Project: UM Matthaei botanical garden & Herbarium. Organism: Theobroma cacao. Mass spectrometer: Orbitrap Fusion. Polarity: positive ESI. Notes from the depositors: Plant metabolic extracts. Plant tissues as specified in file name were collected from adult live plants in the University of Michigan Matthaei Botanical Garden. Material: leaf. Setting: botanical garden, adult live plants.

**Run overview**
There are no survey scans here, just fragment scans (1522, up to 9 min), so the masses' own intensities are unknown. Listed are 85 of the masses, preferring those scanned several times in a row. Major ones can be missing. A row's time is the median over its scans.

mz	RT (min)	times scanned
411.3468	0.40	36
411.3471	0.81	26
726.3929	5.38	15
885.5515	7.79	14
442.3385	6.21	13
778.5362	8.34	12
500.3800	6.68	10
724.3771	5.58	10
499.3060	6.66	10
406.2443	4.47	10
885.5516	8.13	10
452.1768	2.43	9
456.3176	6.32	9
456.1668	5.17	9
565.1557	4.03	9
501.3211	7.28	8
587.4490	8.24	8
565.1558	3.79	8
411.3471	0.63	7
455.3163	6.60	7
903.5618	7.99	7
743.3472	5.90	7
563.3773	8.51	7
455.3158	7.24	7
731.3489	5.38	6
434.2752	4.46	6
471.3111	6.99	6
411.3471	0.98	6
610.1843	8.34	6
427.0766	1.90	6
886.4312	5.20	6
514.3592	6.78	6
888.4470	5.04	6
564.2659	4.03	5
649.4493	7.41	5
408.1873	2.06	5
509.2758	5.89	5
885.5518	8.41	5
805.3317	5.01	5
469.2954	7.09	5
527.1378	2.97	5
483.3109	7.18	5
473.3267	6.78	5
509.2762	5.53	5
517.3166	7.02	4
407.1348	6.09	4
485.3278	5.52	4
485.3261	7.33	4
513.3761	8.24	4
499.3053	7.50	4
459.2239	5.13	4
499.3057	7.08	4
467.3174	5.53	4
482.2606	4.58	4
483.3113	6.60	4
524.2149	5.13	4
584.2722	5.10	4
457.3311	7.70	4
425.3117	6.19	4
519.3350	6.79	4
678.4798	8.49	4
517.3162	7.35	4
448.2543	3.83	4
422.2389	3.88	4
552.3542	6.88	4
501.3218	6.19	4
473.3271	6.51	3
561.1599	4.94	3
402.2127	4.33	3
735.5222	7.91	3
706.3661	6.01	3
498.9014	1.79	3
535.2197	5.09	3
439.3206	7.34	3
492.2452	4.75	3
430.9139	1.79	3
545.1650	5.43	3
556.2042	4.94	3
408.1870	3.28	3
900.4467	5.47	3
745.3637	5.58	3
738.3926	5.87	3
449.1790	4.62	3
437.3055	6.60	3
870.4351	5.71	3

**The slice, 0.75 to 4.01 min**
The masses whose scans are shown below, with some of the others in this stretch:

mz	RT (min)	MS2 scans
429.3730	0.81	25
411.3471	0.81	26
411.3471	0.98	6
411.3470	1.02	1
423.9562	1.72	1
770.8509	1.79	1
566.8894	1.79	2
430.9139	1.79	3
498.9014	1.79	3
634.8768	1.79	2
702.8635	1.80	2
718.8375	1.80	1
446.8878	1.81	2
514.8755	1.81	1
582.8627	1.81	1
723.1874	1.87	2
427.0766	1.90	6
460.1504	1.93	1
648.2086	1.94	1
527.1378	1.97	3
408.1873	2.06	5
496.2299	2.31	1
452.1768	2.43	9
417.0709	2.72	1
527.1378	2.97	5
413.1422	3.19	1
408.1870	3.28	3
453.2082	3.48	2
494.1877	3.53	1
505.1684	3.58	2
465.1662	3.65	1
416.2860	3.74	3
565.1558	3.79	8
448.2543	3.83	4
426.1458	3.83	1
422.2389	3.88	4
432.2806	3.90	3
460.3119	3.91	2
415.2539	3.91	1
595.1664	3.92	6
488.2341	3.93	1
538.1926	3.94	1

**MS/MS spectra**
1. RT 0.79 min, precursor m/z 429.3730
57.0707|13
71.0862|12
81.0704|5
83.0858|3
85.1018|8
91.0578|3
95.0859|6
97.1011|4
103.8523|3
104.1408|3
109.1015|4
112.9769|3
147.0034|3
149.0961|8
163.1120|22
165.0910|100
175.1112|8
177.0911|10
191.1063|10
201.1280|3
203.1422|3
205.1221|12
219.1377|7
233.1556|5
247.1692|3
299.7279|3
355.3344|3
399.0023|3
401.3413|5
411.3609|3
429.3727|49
Composition C29H49O2+; not identified further.
Annotated peaks:
  57.0707 C4H9+
  71.0862 C5H11+
  81.0704 C6H9+
  85.1018 C6H13+
  95.0859 C7H11+
  149.0961 C10H13O+
  163.1120 C11H15O+
  165.0910 C10H13O2+
  175.1112 C12H15O+
  177.0911 C11H13O2+
  191.1063 C12H15O2+
  205.1221 C13H17O2+
  219.1377 C14H19O2+
  401.3413 C27H45O2+
  429.3727 precursor

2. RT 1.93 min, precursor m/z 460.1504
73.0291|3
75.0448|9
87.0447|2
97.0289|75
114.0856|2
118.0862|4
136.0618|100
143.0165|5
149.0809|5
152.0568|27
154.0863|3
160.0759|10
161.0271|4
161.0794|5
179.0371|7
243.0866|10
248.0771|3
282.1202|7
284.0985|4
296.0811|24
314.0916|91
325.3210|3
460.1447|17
Best ion formula, uncertain: C17H26N5O8S+.
Annotated peaks:
  75.0448 C3H7O2+
  97.0289 C5H5O2+
  136.0618 C5H6N5+
  143.0165 C6H7O2S+
  149.0809 C6H13O4+
  152.0568 C5H6N5O+
  160.0759 C10H10NO+
  161.0271 C6H9O3S+
  179.0371 C6H11O4S+
  243.0866 C11H15O6+
  282.1202 C11H16N5O4+
  314.0916 C11H16N5O4S+

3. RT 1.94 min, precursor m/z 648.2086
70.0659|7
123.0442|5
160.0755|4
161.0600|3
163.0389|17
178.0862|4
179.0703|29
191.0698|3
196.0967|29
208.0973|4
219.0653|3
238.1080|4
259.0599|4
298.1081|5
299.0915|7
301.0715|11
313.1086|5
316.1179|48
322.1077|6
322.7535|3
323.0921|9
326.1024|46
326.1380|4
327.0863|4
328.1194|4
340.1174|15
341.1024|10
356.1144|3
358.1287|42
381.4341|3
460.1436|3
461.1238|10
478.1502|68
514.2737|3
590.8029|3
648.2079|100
Likely formula C34H33NO12 ([M+H]+, ion C34H34NO12+).
Annotated peaks:
  70.0659 C4H8N+
  123.0442 C7H7O2+
  160.0755 C10H10NO+
  161.0600 C10H9O2+
  163.0389 C9H7O3+
  178.0862 C10H12NO2+
  179.0703 C10H11O3+
  191.0698 C11H11O3+
  196.0967 C10H14NO3+
  208.0973 C11H14NO3+
  219.0653 C12H11O4+
  238.1080 C12H16NO4+
  259.0599 C14H11O5+
  298.1081 C17H16NO4+
  299.0915 C17H15O5+
  301.0715 C16H13O6+
  316.1179 C17H18NO5+
  322.1077 C19H16NO4+
  323.0921 C19H15O5+
  326.1024 C18H16NO5+
  326.1380 C19H20NO4+
  327.0863 C18H15O6+
  328.1194 C18H18NO5+
  340.1174 C19H18NO5+
  341.1024 C19H17O6+
  356.1144 C19H18NO6+
  358.1287 C19H20NO6+
  461.1238 C26H21O8+
  478.1502 C26H24NO8+
  648.2079 precursor

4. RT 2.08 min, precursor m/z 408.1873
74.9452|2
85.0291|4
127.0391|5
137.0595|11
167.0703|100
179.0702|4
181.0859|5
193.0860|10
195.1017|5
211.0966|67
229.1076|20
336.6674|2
Tentatively COc1cc(CC(O)CO)cc(OC)c1OC1OC(CO)C(O)C(O)C1O or a related isomer (C17H26O10, [M+NH4]+).
Annotated peaks:
  127.0391 C6H7O3+
  137.0595 C8H9O2+
  167.0703 C9H11O3+
  181.0859 C10H13O3+
  193.0860 C11H13O3+
  195.1017 C11H15O3+
  211.0966 C11H15O4+
  229.1076 C11H17O5+
Structure candidates for C17H26O10 [M+NH4]+, most likely first:
  COc1cc(CC(O)CO)cc(OC)c1OC1OC(CO)C(O)C(O)C1O 32%
  Todatriol glucoside, COc1cc(CC(O)COC2OC(CO)C(O)C(O)C2O)cc(O)c1OC 10%
  COc1cc(CC(O)COC2OC(CO)C(O)C(O)C2O)cc(OC)c1O 6%
  none of these 52%

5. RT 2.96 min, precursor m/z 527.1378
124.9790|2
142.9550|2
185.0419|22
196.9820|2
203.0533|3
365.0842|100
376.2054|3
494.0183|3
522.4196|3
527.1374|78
Likely formula C21H28O14 ([M+Na]+, ion C21H28NaO14+).
Annotated peaks:
  185.0419 C6H10NaO5+
  365.0842 C15H18NaO9+
  527.1374 precursor

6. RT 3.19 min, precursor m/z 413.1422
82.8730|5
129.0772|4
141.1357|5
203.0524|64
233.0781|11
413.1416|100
Composition C17H26NaO10+; not identified further.
Annotated peaks:
  203.0524 C6H12NaO6+
  233.0781 C11H14NaO4+
  413.1416 precursor

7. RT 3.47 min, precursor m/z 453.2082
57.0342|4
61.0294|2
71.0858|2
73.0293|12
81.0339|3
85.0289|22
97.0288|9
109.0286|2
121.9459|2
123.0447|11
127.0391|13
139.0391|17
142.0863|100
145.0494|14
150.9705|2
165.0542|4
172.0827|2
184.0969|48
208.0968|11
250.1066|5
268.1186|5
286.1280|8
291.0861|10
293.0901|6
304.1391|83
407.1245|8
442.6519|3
Likely formula C18H29NO11 ([M+NH4]+, ion C18H33N2O11+).
Annotated peaks:
  73.0293 C3H5O2+
  85.0289 C4H5O2+
  97.0288 C5H5O2+
  123.0447 C7H7O2+
  127.0391 C6H7O3+
  139.0391 C7H7O3+
  142.0863 C7H12NO2+
  145.0494 C6H9O4+
  184.0969 C9H14NO3+
  208.0968 C11H14NO3+
  286.1280 C13H20NO6+
  291.0861 C15H15O6+
  304.1391 C13H22NO7+

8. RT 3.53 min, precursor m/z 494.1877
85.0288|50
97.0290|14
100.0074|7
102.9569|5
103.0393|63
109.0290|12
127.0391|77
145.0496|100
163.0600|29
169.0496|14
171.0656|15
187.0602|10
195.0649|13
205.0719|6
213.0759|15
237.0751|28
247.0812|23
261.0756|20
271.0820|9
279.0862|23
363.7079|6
Likely formula C20H28O13 ([M+NH4]+, ion C20H32NO13+).
Annotated peaks:
  85.0288 C4H5O2+
  97.0290 C5H5O2+
  103.0393 C4H7O3+
  109.0290 C6H5O2+
  127.0391 C6H7O3+
  145.0496 C6H9O4+
  163.0600 C6H11O5+
  169.0496 C8H9O4+
  171.0656 C8H11O4+
  187.0602 C8H11O5+
  195.0649 C10H11O4+
  213.0759 C10H13O5+
  237.0751 C12H13O5+
  247.0812 C10H15O7+
  261.0756 C14H13O5+
  271.0820 C12H15O7+

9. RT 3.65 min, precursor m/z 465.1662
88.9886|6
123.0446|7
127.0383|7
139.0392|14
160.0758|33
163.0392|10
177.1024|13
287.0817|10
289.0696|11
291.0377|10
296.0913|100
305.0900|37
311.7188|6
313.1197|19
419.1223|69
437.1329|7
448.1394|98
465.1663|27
Best ion formula, uncertain: C25H25N2O7+.
Annotated peaks:
  123.0446 C7H7O2+
  127.0383 C6H7O3+
  139.0392 C7H7O3+
  160.0758 C10H10NO+
  163.0392 C9H7O3+
  177.1024 C10H13N2O+
  287.0817 C18H11N2O2+
  291.0377 C13H9NO7+•
  296.0913 C17H14NO4+
  305.0900 C15H15NO6+•
  313.1197 C17H17N2O4+
  448.1394 C25H22NO7+
  465.1663 precursor

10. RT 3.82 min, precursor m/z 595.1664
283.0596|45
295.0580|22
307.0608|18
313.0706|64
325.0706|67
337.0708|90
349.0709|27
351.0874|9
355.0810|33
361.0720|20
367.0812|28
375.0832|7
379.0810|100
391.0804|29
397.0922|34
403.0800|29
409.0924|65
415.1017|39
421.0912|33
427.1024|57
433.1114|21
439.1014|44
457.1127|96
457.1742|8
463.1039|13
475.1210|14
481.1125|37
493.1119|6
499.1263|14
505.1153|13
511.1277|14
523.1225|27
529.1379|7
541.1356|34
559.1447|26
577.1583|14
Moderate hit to Vicenin 2, O=c1cc(-c2ccc(O)cc2)oc2c(C3OC(CO)C(O)C(O)C3O)c(O)c(C3OC(CO)C(O)C(O)C3O)c(O)c12; C27H30O15 as [M+H]+. The formula is firmer than the structure.
Annotated peaks:
  307.0608 C18H11O5+
  313.0706 C17H13O6+
  325.0706 C18H13O6+
  337.0708 C19H13O6+
  355.0810 C19H15O7+
  367.0812 C20H15O7+
  427.1024 C22H19O9+
  457.1127 C23H21O10+
  463.1039 C25H19O9+
  481.1125 C25H21O10+
  493.1119 C26H21O10+
  523.1225 C27H23O11+
  541.1356 C27H25O12+
  559.1447 C27H27O13+

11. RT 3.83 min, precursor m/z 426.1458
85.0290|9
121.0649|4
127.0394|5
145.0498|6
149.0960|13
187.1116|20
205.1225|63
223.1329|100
Best ion formula, uncertain: C18H26NaO10+. The selected precursor is its M+1 isotope peak.

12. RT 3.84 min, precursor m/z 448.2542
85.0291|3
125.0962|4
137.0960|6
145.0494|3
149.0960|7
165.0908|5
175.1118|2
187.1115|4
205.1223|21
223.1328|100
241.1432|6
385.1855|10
Likely formula C21H34O9 ([M+NH4]+, ion C21H38NO9+).
Annotated peaks:
  137.0960 C9H13O+
  149.0960 C10H13O+
  165.0908 C10H13O2+
  187.1115 C13H15O+
  205.1223 C13H17O2+
  223.1328 C13H19O3+
  241.1432 C13H21O4+
  385.1855 C19H29O8+

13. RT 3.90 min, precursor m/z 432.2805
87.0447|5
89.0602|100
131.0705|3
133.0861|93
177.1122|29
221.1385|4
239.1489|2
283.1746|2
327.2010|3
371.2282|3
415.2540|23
Likely Nonaethylene glycol, OCCOCCOCCOCCOCCOCCOCCOCCOCCO (C18H38O10, [M+NH4]+).
Annotated peaks:
  87.0447 C4H7O2+
  89.0602 C4H9O2+
  133.0861 C6H13O3+
  177.1122 C8H17O4+
  221.1385 C10H21O5+
  415.2540 C18H39O10+
Structure candidates for C18H38O10 [M+NH4]+, most likely first:
  Nonaethylene glycol, OCCOCCOCCOCCOCCOCCOCCOCCOCCO 88%
  none of these 12%

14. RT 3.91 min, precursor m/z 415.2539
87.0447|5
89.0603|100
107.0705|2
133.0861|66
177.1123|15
Comes out with scan 13, and the two masses fit one molecule, C18H38O10, as [M+NH4]+ there and [M+H]+ here. Tentative: Nonaethylene glycol (C18H38O10, [M+H]+), C(COCCOCCOCCOCCOCCO)OCCOCCOCCO, or a close isomer.
Annotated peaks:
  87.0447 C4H7O2+
  89.0603 C4H9O2+
  107.0705 C4H11O3+
  133.0861 C6H13O3+
  177.1123 C8H17O4+

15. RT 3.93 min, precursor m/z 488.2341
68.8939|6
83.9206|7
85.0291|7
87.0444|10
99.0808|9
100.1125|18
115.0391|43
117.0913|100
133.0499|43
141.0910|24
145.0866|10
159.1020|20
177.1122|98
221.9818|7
Composition C19H38NO13+; not identified further.
Annotated peaks:
  85.0291 C4H5O2+
  87.0444 C4H7O2+
  99.0808 C6H11O+
  115.0391 C5H7O3+
  117.0913 C6H13O2+
  133.0499 C5H9O4+
  141.0910 C8H13O2+
  145.0866 C7H13O3+
  159.1020 C8H15O3+
  177.1122 C8H17O4+

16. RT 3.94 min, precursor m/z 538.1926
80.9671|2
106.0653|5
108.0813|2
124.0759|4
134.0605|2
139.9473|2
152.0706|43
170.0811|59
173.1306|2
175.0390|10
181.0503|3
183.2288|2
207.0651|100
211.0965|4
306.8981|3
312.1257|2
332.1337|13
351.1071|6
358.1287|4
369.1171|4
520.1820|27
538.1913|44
Composition C25H32NO12+; not identified further.
Annotated peaks:
  106.0653 C7H8N+
  124.0759 C7H10NO+
  152.0706 C8H10NO2+
  170.0811 C8H12NO3+
  175.0390 C10H7O3+
  207.0651 C11H11O4+
  211.0965 C11H15O4+
  332.1337 C14H22NO8+
  351.1071 C17H19O8+
  520.1820 C25H30NO11+
  538.1913 precursor

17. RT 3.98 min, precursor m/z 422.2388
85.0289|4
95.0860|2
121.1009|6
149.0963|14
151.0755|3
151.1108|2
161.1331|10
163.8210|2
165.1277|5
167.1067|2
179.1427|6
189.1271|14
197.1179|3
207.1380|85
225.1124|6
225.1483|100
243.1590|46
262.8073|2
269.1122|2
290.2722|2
Likely formula C19H32O9 ([M+NH4]+, ion C19H36NO9+).
Annotated peaks:
  85.0289 C4H5O2+
  121.1009 C9H13+
  149.0963 C10H13O+
  161.1331 C12H17+
  165.1277 C11H17O+
  179.1427 C12H19O+
  189.1271 C13H17O+
  207.1380 C13H19O2+
  225.1124 C12H17O4+
  225.1483 C13H21O3+
  243.1590 C13H23O4+

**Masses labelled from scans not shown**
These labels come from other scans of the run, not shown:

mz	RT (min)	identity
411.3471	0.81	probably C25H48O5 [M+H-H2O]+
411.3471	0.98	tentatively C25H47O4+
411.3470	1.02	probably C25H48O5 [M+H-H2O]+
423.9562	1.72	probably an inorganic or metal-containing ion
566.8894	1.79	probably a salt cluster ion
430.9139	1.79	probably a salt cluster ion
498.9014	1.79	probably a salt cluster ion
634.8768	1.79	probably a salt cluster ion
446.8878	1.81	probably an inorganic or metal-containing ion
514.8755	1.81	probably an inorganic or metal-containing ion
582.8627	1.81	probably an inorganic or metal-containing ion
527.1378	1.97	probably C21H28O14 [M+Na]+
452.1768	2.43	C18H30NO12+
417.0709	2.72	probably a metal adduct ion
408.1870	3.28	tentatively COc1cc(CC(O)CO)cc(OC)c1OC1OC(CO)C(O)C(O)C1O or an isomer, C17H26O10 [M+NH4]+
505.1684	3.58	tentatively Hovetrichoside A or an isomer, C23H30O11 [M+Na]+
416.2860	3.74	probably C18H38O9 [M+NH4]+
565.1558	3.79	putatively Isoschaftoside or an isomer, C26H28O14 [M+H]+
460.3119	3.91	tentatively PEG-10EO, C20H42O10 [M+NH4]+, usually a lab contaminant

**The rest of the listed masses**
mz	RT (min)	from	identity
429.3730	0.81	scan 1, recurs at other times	C29H49O2+ (perhaps background, or a peak's tail)
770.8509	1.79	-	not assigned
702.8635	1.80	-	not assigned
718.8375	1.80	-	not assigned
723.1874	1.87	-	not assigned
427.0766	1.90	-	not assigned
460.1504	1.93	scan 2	tentatively C17H26N5O8S+
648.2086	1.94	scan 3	probably C34H33NO12 [M+H]+
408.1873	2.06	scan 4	tentatively COc1cc(CC(O)CO)cc(OC)c1OC1OC(CO)C(O)C(O)C1O or an isomer, C17H26O10 [M+NH4]+
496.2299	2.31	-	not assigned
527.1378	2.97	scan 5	probably C21H28O14 [M+Na]+
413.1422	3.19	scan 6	C17H26NaO10+
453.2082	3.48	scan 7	probably C18H29NO11 [M+NH4]+
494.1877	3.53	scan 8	probably C20H28O13 [M+NH4]+
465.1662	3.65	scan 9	tentatively C25H25N2O7+
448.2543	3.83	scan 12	probably C21H34O9 [M+NH4]+
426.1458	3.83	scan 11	perhaps an isotope peak of C18H26NaO10+
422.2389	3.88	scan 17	probably C19H32O9 [M+NH4]+
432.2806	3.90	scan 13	likely Nonaethylene glycol, C18H38O10 [M+NH4]+, usually a lab contaminant
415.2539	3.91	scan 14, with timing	probably [M+H]+ of the molecule that gives 432.2806 (likely Nonaethylene glycol), usually a lab contaminant
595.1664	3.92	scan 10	tentatively Vicenin 2 or an isomer, C27H30O15 [M+H]+
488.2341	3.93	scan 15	C19H38NO13+
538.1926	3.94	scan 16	C25H32NO12+

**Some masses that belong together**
- At 3.90 min, 2 masses probably come from one molecule, likely Nonaethylene glycol (C18H38O10), usually a lab contaminant: 432.2806 [M+NH4]+ and 415.2539 [M+H]+.